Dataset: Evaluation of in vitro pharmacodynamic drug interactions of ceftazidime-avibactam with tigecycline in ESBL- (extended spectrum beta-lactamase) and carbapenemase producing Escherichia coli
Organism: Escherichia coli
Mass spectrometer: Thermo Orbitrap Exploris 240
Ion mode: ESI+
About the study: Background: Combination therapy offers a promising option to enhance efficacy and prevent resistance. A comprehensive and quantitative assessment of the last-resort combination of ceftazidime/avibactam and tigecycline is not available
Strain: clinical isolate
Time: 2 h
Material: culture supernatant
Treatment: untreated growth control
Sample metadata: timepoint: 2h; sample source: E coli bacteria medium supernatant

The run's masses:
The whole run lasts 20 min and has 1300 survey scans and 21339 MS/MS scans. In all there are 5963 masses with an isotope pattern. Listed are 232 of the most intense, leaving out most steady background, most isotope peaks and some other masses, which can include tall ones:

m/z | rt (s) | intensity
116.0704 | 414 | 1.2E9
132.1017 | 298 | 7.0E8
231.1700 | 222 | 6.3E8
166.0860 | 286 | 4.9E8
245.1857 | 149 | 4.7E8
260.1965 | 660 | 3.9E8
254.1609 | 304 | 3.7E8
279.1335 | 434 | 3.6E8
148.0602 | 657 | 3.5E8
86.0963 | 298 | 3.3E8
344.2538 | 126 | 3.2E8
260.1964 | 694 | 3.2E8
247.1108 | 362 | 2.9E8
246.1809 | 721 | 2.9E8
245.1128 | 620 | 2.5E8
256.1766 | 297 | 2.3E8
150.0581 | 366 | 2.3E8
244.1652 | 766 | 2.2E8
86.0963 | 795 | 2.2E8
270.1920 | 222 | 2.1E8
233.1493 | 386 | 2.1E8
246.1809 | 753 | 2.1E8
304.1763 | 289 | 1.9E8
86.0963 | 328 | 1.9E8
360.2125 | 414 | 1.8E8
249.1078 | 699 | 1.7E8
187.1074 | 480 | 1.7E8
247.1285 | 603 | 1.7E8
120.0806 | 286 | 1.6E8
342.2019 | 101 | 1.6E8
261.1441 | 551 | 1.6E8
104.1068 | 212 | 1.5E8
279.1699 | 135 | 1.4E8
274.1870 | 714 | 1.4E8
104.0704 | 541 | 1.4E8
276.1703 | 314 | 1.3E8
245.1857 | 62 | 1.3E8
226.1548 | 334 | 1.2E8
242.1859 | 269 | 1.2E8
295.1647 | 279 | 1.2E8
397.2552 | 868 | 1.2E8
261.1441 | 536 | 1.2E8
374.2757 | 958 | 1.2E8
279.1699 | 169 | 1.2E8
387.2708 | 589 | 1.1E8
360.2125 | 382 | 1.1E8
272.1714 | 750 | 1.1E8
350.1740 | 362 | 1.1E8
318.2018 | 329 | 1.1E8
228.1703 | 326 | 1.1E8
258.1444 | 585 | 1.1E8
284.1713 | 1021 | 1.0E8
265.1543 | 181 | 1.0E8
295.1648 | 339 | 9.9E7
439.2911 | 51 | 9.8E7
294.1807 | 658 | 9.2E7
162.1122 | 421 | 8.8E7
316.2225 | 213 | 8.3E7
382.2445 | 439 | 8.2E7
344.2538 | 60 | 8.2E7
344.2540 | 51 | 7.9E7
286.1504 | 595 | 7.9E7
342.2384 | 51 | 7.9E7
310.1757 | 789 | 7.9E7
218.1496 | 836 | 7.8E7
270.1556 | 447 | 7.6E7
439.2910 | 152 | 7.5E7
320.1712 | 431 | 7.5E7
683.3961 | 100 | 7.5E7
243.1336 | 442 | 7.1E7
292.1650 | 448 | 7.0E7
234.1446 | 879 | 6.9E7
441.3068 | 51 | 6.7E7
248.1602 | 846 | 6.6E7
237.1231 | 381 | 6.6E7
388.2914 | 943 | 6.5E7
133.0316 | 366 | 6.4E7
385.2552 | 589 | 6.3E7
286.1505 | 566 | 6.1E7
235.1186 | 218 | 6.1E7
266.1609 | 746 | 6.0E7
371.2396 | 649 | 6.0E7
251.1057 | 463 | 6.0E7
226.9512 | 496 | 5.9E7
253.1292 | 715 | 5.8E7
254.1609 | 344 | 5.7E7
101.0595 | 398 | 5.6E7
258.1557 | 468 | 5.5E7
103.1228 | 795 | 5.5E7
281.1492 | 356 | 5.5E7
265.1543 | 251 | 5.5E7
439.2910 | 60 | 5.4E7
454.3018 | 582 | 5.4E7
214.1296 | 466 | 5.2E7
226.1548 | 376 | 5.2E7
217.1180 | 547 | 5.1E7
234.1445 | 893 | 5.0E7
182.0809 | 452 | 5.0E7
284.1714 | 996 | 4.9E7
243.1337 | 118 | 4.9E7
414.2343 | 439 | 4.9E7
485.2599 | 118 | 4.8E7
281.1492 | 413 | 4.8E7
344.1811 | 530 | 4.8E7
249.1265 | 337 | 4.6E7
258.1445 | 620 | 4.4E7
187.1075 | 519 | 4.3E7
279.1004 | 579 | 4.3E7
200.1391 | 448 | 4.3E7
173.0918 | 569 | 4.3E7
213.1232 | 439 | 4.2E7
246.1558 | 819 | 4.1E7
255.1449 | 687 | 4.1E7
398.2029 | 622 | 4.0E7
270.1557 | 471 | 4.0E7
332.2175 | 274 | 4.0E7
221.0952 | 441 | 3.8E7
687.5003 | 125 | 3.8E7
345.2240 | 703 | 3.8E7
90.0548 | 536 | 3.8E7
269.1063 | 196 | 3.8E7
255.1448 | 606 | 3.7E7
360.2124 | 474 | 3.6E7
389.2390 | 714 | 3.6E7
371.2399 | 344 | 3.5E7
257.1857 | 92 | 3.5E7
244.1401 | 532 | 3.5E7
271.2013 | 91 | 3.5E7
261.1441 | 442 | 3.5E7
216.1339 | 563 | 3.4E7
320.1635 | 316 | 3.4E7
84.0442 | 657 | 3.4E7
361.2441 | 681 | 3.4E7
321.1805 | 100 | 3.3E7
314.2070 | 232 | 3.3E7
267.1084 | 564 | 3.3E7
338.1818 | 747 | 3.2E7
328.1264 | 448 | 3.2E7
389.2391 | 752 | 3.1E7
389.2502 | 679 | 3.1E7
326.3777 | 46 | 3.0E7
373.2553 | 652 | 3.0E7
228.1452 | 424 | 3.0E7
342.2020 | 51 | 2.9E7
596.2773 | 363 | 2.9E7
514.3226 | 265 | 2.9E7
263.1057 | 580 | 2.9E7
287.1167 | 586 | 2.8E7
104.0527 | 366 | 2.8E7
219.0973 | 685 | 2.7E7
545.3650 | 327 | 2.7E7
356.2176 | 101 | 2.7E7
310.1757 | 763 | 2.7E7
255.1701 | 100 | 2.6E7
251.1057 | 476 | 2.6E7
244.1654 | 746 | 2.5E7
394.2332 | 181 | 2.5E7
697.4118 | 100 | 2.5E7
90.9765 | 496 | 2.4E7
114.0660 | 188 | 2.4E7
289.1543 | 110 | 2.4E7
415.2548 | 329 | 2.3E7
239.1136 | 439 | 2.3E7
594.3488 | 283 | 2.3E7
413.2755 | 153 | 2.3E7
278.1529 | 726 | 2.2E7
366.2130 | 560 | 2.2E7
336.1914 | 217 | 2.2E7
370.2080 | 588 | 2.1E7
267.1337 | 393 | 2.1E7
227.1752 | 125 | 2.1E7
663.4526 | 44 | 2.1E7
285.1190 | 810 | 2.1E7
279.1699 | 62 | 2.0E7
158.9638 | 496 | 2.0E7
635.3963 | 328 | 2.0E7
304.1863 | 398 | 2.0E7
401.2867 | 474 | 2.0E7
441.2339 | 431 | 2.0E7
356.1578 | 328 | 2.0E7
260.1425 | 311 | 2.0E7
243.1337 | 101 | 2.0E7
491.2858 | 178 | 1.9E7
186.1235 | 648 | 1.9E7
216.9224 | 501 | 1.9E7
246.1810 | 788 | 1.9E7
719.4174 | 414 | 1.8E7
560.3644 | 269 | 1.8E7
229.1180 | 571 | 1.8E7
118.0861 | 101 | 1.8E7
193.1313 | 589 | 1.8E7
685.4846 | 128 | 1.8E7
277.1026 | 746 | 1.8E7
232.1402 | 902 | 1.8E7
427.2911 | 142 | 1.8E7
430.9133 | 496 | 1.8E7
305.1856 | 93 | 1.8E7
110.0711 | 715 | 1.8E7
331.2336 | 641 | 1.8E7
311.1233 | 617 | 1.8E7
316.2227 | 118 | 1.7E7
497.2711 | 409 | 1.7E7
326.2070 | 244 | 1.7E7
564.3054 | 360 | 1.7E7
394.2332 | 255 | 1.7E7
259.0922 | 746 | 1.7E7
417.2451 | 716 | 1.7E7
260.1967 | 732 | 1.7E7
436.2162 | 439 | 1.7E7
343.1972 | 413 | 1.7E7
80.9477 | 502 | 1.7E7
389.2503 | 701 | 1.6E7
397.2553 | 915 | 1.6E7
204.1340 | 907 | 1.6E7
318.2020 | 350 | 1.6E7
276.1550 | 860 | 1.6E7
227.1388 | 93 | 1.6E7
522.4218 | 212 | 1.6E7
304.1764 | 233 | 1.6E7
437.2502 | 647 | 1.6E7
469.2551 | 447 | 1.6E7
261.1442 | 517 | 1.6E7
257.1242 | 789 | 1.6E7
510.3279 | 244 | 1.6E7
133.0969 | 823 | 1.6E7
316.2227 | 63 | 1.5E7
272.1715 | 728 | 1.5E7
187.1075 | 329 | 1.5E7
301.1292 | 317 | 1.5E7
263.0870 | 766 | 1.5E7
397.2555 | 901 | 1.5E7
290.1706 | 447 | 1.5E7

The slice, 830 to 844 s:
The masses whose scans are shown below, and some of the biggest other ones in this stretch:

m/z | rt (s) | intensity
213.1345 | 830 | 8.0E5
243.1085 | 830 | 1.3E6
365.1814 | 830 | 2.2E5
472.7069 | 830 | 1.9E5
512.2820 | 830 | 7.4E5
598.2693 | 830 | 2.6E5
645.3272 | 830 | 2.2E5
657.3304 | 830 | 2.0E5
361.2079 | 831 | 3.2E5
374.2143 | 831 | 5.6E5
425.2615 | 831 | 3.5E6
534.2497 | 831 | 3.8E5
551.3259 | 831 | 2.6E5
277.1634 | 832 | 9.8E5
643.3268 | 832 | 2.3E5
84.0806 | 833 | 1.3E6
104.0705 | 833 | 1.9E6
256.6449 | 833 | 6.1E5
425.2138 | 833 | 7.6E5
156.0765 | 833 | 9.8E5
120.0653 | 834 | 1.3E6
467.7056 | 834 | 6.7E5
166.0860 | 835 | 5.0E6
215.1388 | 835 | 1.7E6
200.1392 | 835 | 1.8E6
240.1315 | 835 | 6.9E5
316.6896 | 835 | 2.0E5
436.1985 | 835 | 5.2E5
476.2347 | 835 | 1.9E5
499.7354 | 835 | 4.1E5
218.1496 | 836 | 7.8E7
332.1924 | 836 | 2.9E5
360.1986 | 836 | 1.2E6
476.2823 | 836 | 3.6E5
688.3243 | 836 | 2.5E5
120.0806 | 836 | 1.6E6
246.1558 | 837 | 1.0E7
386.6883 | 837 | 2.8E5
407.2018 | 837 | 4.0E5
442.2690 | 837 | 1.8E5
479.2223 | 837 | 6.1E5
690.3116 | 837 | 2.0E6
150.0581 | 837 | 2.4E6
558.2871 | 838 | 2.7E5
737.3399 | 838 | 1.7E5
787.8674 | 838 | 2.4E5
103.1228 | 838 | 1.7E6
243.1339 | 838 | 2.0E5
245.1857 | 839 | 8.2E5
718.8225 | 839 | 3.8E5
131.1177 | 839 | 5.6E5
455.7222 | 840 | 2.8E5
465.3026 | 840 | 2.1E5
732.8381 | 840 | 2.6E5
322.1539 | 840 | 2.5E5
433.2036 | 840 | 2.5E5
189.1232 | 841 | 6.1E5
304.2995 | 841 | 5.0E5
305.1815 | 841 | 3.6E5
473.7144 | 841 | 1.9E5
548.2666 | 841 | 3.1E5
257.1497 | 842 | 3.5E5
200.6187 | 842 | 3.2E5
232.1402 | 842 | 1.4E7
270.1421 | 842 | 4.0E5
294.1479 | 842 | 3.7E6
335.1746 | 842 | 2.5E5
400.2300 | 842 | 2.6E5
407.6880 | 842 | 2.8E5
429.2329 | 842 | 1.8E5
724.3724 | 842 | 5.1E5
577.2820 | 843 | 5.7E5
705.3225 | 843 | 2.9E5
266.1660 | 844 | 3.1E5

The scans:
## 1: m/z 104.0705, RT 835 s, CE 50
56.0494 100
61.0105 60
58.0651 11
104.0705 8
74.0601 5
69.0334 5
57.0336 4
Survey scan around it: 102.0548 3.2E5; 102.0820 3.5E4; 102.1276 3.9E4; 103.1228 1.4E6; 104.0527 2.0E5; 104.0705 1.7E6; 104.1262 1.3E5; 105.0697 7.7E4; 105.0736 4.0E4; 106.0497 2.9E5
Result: Likely formula C4H9NO2 ([M+H]+, ion C4H10NO2+). Confidence 0.86.
Annotated peaks: m/z 56.0494 C3H6N+ (CH4O2 lost); m/z 57.0336 C3H5O+ (CH5NO lost); m/z 58.0651 C3H8N+ (CH2O2 lost); m/z 69.0334 C4H5O+ (H2O + NH3 lost); m/z 74.0601 C3H8NO+ (CH2O lost); m/z 104.0705 C4H10NO2+ precursor
Possible structures for C4H9NO2 [M+H]+ (probability): (3-aminooxetan-3-yl)methanol, NC1(CO)COC1, p=0.11; not listed, p=0.89

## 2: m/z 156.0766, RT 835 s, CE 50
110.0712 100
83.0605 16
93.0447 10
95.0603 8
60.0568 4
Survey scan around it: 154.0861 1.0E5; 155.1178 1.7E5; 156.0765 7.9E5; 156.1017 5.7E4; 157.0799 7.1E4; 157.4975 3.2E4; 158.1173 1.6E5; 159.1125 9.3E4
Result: Ion formula C6H10N3O2+; adduct and structure open. Confidence 1.00. Class: Carboxylic acids and derivatives.
Annotated peaks: m/z 83.0605 C4H7N2+ (C2H3NO2 lost); m/z 93.0447 C5H5N2+ (CH5NO2 lost); m/z 95.0603 C5H7N2+ (CH3NO2 lost); m/z 110.0712 C5H8N3+ (CH2O2 lost)

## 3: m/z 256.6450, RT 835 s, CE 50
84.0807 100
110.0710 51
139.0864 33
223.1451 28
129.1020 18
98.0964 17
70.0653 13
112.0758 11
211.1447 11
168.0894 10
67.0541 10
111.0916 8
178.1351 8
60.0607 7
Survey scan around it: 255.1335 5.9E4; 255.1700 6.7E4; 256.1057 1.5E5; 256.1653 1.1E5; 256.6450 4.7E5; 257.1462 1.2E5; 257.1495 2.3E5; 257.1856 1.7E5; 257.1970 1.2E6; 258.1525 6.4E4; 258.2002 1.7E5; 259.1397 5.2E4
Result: No formula scored well. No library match.

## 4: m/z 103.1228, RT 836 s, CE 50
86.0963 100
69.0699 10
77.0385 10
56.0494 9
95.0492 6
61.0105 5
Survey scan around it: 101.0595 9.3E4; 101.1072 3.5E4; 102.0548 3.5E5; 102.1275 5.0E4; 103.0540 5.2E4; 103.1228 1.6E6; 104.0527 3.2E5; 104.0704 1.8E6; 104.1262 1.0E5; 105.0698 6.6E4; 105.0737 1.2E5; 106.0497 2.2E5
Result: [M+H]+ of C5H14N2, probably Cadaverine, NCCCCCN. Confidence 0.86. Class: Organonitrogen compounds.
Annotated peaks: m/z 56.0494 C3H6N+; m/z 86.0963 C5H12N+ (NH3 lost)
Possible structures for C5H14N2 [M+H]+ (probability): Cadaverine, NCCCCCN, p=0.86; not listed, p=0.14

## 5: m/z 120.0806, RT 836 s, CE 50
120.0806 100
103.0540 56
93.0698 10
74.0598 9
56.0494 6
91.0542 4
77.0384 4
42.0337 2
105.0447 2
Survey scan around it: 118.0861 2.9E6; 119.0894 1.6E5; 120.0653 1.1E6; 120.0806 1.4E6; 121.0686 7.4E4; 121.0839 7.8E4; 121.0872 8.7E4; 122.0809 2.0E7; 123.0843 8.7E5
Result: Ion formula C8H10N+; adduct and structure open. Possibly formed in the source. Confidence 1.00.
Annotated peaks: m/z 42.0337 C2H4N+ (C6H6 lost); m/z 56.0494 C3H6N+ (C5H4 lost); m/z 77.0384 C6H5+ (C2H5N lost); m/z 91.0542 C7H7+ (CH3N lost); m/z 93.0698 C7H9+ (HCN lost); m/z 103.0540 C8H7+ (NH3 lost); m/z 120.0806 C8H10N+ precursor

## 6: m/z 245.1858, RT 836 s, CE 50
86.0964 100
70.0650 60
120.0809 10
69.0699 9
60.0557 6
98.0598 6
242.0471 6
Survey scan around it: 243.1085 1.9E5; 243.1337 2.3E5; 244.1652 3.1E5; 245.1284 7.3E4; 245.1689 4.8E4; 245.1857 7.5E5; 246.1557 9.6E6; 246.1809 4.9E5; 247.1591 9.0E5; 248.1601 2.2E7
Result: Likely formula C12H24N2O3 ([M+H]+, ion C12H25N2O3+). Confidence 0.98. Class: Carboxylic acids and derivatives.
Annotated peaks: m/z 69.0699 C5H9+; m/z 70.0650 C4H8N+; m/z 86.0964 C5H12N+; m/z 98.0598 C5H8NO+; m/z 120.0809 C8H10N+
Possible structures for C12H24N2O3 [M+H]+ (probability): Isoleucylisoleucine, CCC(C)C(N)C(=O)NC(C(=O)O)C(C)CC, p=0.08; H-Leu-Ile-OH, CCC(C)C(NC(=O)C(N)CC(C)C)C(=O)O, p=0.06; Leucylleucine, CC(C)CC(N)C(=O)NC(CC(C)C)C(=O)O, p=0.05; H-Ile-Leu-OH, CCC(C)C(N)C(=O)NC(CC(C)C)C(=O)O, p=0.04; not listed, p=0.77

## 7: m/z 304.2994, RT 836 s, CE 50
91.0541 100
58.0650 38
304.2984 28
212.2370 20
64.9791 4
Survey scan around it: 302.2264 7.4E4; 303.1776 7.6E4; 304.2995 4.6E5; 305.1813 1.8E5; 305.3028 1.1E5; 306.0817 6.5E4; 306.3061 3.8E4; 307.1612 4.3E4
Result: [M]+ of C21H38N: Benzododecinium, CCCCCCCCCCCC[N+](C)(C)Cc1ccccc1, or an isomer much like it. Confidence 0.97. Class: Benzene and substituted derivatives.
Annotated peaks: m/z 58.0650 C3H8N+; m/z 91.0541 C7H7+; m/z 212.2370 C14H30N+ (C7H8 lost); m/z 304.2984 C21H38N+ precursor

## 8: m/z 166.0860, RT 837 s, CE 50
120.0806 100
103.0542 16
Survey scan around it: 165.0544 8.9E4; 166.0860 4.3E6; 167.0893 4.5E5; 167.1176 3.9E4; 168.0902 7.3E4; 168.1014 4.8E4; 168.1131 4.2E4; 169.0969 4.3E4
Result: Phenylalanine, C9H11NO2, [M+H]+, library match (level 2). SMILES NC(Cc1ccccc1)C(=O)O. Class: Organic acids and derivatives / Carboxylic acids and derivatives.
Annotated peaks: m/z 103.0542 C8H7+ (CH5NO2 lost); m/z 120.0806 C8H10N+ (CH2O2 lost)

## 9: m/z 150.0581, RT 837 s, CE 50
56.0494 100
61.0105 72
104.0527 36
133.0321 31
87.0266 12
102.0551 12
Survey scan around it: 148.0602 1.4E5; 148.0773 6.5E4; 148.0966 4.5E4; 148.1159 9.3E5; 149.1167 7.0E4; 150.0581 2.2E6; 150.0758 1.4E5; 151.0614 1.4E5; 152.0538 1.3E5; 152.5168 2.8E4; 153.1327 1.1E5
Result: [M+H]+, C5H11NO2S, CSCCC(N)C(=O)O, Methionine [level 2]. Class: Organic acids and derivatives / Carboxylic acids and derivatives.
Annotated peaks: m/z 56.0494 C3H6N+ (C2H6O2S lost); m/z 61.0105 C2H5S+ (C3H7NO2 lost); m/z 87.0266 C4H7S+ (CH5NO2 lost); m/z 102.0551 C4H8NO2+ (CH4S lost); m/z 104.0527 C4H10NS+ (CH2O2 lost); m/z 133.0321 C5H9O2S+ (NH3 lost)

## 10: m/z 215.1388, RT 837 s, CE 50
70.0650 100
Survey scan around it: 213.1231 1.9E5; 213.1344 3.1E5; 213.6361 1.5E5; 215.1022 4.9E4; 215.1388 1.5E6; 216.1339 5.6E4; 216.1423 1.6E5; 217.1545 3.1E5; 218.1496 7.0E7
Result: Likely H-Pro-Val-OH, CC(C)C(NC(=O)C1CCCN1)C(=O)O or a close isomer (C10H18N2O3, [M+H]+). Confidence 0.78. Class: Carboxylic acids and derivatives.
Annotated peaks: m/z 70.0650 C4H8N+

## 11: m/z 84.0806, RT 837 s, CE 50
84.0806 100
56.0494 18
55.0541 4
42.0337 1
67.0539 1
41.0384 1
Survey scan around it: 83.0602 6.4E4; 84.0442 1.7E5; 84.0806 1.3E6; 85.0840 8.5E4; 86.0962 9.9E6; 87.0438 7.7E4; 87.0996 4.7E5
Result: Ion formula C5H10N+; adduct and structure open. Possibly formed in the source. Confidence 1.00.
Annotated peaks: m/z 41.0384 C3H5+ (C2H5N lost); m/z 42.0337 C2H4N+ (C3H6 lost); m/z 55.0541 C4H7+ (CH3N lost); m/z 56.0494 C3H6N+ (C2H4 lost); m/z 67.0539 C5H7+ (NH3 lost); m/z 84.0806 C5H10N+ precursor

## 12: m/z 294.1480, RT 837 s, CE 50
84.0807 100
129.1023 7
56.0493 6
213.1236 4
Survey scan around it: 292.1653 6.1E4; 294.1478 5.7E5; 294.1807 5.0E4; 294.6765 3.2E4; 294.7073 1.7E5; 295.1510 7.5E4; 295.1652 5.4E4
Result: Likely formula C11H23N3O4S ([M+H]+, ion C11H24N3O4S+). Confidence 0.96. Class: Carboxylic acids and derivatives.
Annotated peaks: m/z 56.0493 C3H6N+; m/z 84.0807 C5H10N+; m/z 129.1023 C6H13N2O+; m/z 213.1236 C10H17N2O3+
Possible structures for C11H23N3O4S [M+H]+ (probability): 2-(2,6-diaminohexanoylamino)-4-methylsulfinylbutanoic acid, CS(=O)CCC(NC(=O)C(N)CCCCN)C(=O)O, p=0.25; CS(=O)CCC(N)C(=O)NC(CCCCN)C(=O)O (in silico), p=0.06; not listed, p=0.69

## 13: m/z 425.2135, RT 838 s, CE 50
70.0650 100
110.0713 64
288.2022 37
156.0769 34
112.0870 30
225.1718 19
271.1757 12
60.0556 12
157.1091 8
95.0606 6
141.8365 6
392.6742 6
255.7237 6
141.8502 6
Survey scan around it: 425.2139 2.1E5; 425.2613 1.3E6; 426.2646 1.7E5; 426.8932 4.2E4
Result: Likely formula C18H28N6O6 ([M+H]+, ion C18H29N6O6+). Confidence 0.91.
Annotated peaks: m/z 70.0650 C4H8N+; m/z 95.0606 C5H7N2+; m/z 110.0713 C5H8N3+; m/z 112.0870 C5H10N3+; m/z 156.0769 C6H10N3O2+; m/z 157.1091 C6H13N4O+; m/z 271.1757 C12H23N4O3+; m/z 288.2022 C12H26N5O3+

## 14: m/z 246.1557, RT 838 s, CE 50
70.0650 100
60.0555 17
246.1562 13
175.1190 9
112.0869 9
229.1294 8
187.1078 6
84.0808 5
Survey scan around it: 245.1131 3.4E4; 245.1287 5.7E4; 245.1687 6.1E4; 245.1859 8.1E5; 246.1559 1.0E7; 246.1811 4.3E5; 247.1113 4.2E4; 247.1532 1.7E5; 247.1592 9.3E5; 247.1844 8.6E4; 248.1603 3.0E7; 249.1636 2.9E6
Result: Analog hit: 2-(2-amino-5-carbamimidamidopentanamido)-3-methylpentanoic acid | CCC(C)C(NC(=O)C(N)CCCN=C(N)N)C(=O)O | [M+H]+ | delta -42.0470 | -C3H6. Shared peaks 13, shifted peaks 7. Ion C9H20N5O3+, neutral C9H19N5O3. Treat the relationship as a lead only.
Annotated peaks: m/z 70.0650 C4H8N+; m/z 84.0808 C5H10N+; m/z 112.0869 C5H10N3+; m/z 175.1190 C6H15N4O2+ (C3H5NO lost); m/z 187.1078 C8H15N2O3+ (CH5N3 lost); m/z 229.1294 C9H17N4O3+ (NH3 lost); m/z 246.1562 C9H20N5O3+ precursor

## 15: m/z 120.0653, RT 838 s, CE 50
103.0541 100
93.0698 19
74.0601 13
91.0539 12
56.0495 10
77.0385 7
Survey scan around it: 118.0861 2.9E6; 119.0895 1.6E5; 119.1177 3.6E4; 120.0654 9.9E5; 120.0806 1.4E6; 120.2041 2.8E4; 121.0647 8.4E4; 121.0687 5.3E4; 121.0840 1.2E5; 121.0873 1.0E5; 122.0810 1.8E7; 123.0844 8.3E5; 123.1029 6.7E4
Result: Ion formula C4H10NO3+; adduct and structure open. The spectrum may be mixed.

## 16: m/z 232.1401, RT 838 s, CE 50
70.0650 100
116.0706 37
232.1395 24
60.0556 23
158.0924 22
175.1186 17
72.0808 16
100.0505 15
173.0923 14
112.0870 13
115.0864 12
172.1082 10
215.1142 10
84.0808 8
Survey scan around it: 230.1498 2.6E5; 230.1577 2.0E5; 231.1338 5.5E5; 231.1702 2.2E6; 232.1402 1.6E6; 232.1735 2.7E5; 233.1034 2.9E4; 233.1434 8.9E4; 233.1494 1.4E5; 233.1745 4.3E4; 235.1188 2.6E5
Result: Tentatively Gly-Arg, N=C(N)NCCCC(NC(=O)CN)C(=O)O or a related isomer (C8H17N5O3, [M+H]+). Confidence 0.65. Class: Carboxylic acids and derivatives.
Annotated peaks: m/z 70.0650 C4H8N+; m/z 72.0808 C4H10N+; m/z 84.0808 C5H10N+; m/z 100.0505 C3H6N3O+; m/z 112.0870 C5H10N3+; m/z 115.0864 C5H11N2O+; m/z 116.0706 C5H10NO2+; m/z 158.0924 C6H12N3O2+ (C2H6N2O lost); m/z 172.1082 C7H14N3O2+ (CH4N2O lost); m/z 173.0923 C7H13N2O3+ (CH5N3 lost); m/z 175.1186 C6H15N4O2+ (C2H3NO lost); m/z 215.1142 C8H15N4O3+ (NH3 lost); m/z 232.1395 C8H18N5O3+ precursor

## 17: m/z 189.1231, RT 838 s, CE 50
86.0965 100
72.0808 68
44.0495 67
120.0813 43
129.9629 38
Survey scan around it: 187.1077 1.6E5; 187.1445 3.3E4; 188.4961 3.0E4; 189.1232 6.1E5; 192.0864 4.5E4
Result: Ion formula C8H17N2O3+; adduct and structure open. Confidence 1.00. Class: Carboxylic acids and derivatives. Possibly formed in the source.
Annotated peaks: m/z 44.0495 C2H6N+; m/z 72.0808 C4H10N+; m/z 86.0965 C5H12N+

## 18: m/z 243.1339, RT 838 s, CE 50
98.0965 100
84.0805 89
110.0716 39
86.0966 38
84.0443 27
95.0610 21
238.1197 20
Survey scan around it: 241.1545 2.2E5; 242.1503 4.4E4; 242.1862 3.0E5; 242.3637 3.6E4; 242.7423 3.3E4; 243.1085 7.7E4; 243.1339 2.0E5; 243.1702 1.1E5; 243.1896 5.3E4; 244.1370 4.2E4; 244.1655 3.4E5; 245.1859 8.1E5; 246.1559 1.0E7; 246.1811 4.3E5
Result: Ion formula C11H19N2O4+; adduct and structure open. A better scan would help confirm this. Confidence 0.96. The spectrum may be mixed.
Annotated peaks: m/z 84.0443 C4H6NO+; m/z 84.0805 C5H10N+; m/z 86.0966 C5H12N+; m/z 95.0610 C5H7N2+; m/z 98.0965 C6H12N+

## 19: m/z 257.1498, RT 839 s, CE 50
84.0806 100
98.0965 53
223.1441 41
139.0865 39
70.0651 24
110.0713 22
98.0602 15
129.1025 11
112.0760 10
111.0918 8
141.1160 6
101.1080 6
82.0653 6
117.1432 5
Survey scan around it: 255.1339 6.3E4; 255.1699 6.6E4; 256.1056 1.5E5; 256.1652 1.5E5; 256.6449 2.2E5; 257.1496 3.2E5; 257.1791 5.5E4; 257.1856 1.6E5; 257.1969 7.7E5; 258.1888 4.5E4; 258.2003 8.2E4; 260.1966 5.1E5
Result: Ion formula C12H21N2O4+; adduct and structure open. Confidence 0.92. Class: Carboxylic acids and derivatives. A better scan would help confirm this. The spectrum may be mixed.
Annotated peaks: m/z 70.0651 C4H8N+; m/z 82.0653 C5H8N+; m/z 84.0806 C5H10N+; m/z 98.0602 C5H8NO+; m/z 98.0965 C6H12N+; m/z 101.1080 C5H13N2+; m/z 111.0918 C6H11N2+; m/z 112.0760 C6H10NO+; m/z 129.1025 C6H13N2O+; m/z 139.0865 C7H11N2O+
Possible structures for C12H20N2O4 [M+H]+ (probability): CCC(C)C(NC(=O)CN1CCCC1=O)C(=O)O, p=0.08; CC(C)CC(NC(=O)C1CCCN1C=O)C(=O)O (in silico), p=0.05; CCC(C)C(NC(=O)C1CCCN1C=O)C(=O)O (in silico), p=0.04; CC(C)CC(NC(=O)CN1CCCC1=O)C(=O)O, p=0.03; not listed, p=0.80

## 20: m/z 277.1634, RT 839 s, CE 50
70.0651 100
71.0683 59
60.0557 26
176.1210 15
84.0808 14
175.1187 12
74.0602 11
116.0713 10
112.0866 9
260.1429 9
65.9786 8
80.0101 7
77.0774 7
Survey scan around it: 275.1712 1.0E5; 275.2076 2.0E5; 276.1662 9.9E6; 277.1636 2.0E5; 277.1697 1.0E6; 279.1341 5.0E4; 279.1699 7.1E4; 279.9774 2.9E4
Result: Fragments with one fitting formula: 112.0866 C5H10N3+, 84.0808 C5H10N+, 74.0602 C3H8NO+, 70.0651 C4H8N+. Commonly read as 70.0651 (proline immonium), though other structures fit. No formula scored well. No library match. The spectrum may be mixed.

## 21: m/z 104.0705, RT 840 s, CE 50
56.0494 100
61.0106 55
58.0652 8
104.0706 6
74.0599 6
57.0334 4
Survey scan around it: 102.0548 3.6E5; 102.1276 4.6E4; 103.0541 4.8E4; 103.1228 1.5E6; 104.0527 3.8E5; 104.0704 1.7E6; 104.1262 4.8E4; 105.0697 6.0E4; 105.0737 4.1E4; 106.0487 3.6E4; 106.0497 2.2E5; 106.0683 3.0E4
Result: Likely formula C4H9NO2 ([M+H]+, ion C4H10NO2+). Confidence 0.86.
Annotated peaks: m/z 56.0494 C3H6N+ (CH4O2 lost); m/z 57.0334 C3H5O+ (CH5NO lost); m/z 58.0652 C3H8N+ (CH2O2 lost); m/z 74.0599 C3H8NO+ (CH2O lost); m/z 104.0706 C4H10NO2+ precursor
Possible structures for C4H9NO2 [M+H]+ (probability): (3-aminooxetan-3-yl)methanol, NC1(CO)COC1, p=0.11; not listed, p=0.89

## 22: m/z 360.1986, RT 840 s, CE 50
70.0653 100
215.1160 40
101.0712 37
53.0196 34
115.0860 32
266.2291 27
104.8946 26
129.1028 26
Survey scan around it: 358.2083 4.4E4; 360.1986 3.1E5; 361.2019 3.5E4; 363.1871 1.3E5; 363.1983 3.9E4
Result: Likely formula C13H25N7O5 ([M+H]+, ion C13H26N7O5+). Confidence 0.88. Class: Polypeptides. A better scan would help confirm this.
Annotated peaks: m/z 70.0653 C4H8N+; m/z 101.0712 C4H9N2O+; m/z 115.0860 C5H11N2O+; m/z 129.1028 C6H13N2O+

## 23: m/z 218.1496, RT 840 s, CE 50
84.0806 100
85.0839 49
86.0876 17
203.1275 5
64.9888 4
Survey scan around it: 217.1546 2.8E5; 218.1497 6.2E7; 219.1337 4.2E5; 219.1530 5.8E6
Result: Ion formula C9H20N3O3+; adduct and structure open. A better scan would help confirm this. Confidence 0.97.
Annotated peaks: m/z 84.0806 C5H10N+

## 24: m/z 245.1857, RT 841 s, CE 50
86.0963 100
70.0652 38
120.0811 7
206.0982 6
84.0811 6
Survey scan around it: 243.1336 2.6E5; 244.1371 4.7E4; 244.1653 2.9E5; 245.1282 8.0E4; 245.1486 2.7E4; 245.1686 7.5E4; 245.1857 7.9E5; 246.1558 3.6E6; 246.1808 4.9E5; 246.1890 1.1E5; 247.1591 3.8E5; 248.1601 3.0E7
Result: Tentatively H-Leu-Ile-OH, CCC(C)C(NC(=O)C(N)CC(C)C)C(=O)O or a related isomer (C12H24N2O3, [M+H]+). Confidence 0.56. Class: Carboxylic acids and derivatives.
Annotated peaks: m/z 70.0652 C4H8N+; m/z 84.0811 C5H10N+; m/z 86.0963 C5H12N+; m/z 120.0811 C8H10N+

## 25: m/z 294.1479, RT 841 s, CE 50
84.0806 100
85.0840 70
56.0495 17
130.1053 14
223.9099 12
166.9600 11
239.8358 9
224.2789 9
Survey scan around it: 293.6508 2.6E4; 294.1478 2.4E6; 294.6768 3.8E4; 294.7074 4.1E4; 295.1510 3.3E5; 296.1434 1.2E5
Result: Likely formula C11H23N3O4S ([M+H]+, ion C11H24N3O4S+). Confidence 0.93. Class: Carboxylic acids and derivatives. A better scan would help confirm this.
Annotated peaks: m/z 56.0495 C3H6N+; m/z 84.0806 C5H10N+
Possible structures for C11H23N3O4S [M+H]+ (probability): 2-(2,6-diaminohexanoylamino)-4-methylsulfinylbutanoic acid, CS(=O)CCC(NC(=O)C(N)CCCCN)C(=O)O, p=0.22; CS(=O)CCC(N)C(=O)NC(CCCCN)C(=O)O (in silico), p=0.05; not listed, p=0.73

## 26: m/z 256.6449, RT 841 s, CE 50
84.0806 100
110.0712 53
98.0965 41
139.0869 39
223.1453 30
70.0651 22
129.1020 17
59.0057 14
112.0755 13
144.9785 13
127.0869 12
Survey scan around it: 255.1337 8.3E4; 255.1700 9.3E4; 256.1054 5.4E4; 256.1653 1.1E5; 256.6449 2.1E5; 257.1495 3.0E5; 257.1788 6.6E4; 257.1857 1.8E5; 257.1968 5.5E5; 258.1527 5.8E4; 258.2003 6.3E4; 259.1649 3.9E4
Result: No formula scored well. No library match.

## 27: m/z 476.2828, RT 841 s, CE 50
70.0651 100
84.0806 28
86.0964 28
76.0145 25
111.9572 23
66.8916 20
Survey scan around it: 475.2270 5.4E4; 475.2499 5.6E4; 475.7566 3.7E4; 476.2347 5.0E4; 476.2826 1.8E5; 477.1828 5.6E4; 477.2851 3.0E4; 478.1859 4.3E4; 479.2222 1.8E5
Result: Fragments with one fitting formula: 86.0964 C5H12N+, 84.0806 C5H10N+, 70.0651 C4H8N+. Commonly read as 86.0964 (leucine or isoleucine immonium), 84.0806 (lysine or pipecolate immonium), 70.0651 (proline immonium), though other structures fit. No formula scored well. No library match.

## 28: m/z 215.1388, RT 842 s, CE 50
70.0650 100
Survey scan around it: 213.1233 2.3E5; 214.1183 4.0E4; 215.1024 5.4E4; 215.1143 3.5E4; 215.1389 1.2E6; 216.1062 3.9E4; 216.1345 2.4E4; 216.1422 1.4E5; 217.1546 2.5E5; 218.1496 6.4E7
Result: Likely H-Pro-Val-OH, CC(C)C(NC(=O)C1CCCN1)C(=O)O or a close isomer (C10H18N2O3, [M+H]+). Confidence 0.78. Class: Carboxylic acids and derivatives.
Annotated peaks: m/z 70.0650 C4H8N+

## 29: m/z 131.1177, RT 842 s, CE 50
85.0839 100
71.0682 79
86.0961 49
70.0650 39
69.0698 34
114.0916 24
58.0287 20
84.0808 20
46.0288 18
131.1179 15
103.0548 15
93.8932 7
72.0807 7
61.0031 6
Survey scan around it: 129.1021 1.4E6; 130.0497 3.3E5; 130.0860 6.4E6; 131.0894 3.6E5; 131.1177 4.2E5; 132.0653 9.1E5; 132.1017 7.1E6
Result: Ion formula C6H15N2O+; adduct and structure open. Confidence 1.00. Class: Carboxylic acids and derivatives.
Annotated peaks: m/z 46.0288 CH4NO+ (C5H11N lost); m/z 58.0287 C2H4NO+ (C4H11N lost); m/z 69.0698 C5H9+ (CH6N2O lost); m/z 70.0650 C4H8N+ (C2H7NO lost); m/z 72.0807 C4H10N+ (C2H5NO lost); m/z 84.0808 C5H10N+ (CH5NO lost); m/z 86.0961 C5H12N+ (CH3NO lost); m/z 114.0916 C6H12NO+ (NH3 lost); m/z 131.1179 C6H15N2O+ precursor

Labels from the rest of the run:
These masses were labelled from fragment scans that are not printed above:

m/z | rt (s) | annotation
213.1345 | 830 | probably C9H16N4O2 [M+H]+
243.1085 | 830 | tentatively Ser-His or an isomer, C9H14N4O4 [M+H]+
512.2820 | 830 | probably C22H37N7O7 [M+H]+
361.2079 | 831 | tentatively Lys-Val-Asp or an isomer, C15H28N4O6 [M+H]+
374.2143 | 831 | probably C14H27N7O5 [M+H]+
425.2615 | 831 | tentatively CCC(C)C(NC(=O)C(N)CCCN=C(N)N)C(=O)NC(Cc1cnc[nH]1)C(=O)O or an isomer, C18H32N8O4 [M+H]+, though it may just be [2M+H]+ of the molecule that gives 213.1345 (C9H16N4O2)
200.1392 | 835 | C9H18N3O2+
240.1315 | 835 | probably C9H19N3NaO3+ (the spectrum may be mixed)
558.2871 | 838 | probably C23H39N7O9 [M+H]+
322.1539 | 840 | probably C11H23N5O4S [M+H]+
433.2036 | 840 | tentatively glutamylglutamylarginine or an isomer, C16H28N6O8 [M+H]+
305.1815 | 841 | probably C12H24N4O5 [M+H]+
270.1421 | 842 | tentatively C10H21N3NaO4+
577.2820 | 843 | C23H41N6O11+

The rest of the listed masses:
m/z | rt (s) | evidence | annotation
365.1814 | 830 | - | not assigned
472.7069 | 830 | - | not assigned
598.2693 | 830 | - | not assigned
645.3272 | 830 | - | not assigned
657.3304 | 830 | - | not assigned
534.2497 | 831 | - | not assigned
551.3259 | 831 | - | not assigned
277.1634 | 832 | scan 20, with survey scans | probably an isotope peak of 276.1662
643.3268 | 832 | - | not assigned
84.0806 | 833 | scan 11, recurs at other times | C5H10N+ (perhaps background, or a peak's tail)
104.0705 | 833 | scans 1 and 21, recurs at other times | probably C4H9NO2 [M+H]+ (perhaps background, or a peak's tail)
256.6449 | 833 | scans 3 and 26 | not assigned
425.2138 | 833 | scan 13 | probably C18H28N6O6 [M+H]+
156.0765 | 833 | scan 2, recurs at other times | C6H10N3O2+ (perhaps background, or a peak's tail)
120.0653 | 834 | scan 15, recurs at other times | probably C4H10NO3+ (the spectrum may be mixed) (perhaps background, or a peak's tail)
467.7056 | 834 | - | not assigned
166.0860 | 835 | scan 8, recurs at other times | putatively Phenylalanine, C9H11NO2 [M+H]+ (perhaps background, or a peak's tail)
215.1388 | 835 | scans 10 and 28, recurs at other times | likely H-Pro-Val-OH or an isomer, C10H18N2O3 [M+H]+ (perhaps background, or a peak's tail)
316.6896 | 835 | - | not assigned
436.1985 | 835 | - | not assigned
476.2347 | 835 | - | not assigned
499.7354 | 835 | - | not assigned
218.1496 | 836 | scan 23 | probably C9H20N3O3+
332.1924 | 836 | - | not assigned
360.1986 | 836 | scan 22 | probably C13H25N7O5 [M+H]+
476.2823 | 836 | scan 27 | not assigned
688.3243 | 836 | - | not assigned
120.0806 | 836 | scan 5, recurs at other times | C8H10N+ (perhaps background, or a peak's tail)
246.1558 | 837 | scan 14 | probably C9H19N5O3 [M+H]+
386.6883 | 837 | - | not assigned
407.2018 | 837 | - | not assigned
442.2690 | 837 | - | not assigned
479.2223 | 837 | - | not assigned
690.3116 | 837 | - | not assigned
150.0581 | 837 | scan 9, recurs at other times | putatively Methionine, C5H11NO2S [M+H]+ (perhaps background, or a peak's tail)
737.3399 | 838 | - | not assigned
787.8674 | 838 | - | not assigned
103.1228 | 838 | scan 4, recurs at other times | likely Cadaverine, C5H14N2 [M+H]+ (perhaps background, or a peak's tail)
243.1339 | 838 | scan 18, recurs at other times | probably C11H19N2O4+ (the spectrum may be mixed) (perhaps background, or a peak's tail)
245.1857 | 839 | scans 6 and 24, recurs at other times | tentatively H-Leu-Ile-OH or an isomer, C12H24N2O3 [M+H]+ (perhaps background, or a peak's tail)
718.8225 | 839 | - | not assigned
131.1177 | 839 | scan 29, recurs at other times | C6H15N2O+ (perhaps background, or a peak's tail)
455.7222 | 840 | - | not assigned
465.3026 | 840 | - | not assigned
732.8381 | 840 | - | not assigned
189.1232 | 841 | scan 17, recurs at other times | C8H17N2O3+ (perhaps background, or a peak's tail)
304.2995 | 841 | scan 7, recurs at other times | Benzododecinium or an isomer, C21H38N [M]+, usually a lab contaminant (perhaps background, or a peak's tail)
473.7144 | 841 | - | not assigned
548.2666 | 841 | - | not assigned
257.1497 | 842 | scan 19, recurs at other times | probably C12H21N2O4+ (the spectrum may be mixed) (perhaps background, or a peak's tail)
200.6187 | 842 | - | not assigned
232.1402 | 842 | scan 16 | tentatively Gly-Arg or an isomer, C8H17N5O3 [M+H]+
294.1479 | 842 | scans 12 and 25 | probably C11H23N3O4S [M+H]+
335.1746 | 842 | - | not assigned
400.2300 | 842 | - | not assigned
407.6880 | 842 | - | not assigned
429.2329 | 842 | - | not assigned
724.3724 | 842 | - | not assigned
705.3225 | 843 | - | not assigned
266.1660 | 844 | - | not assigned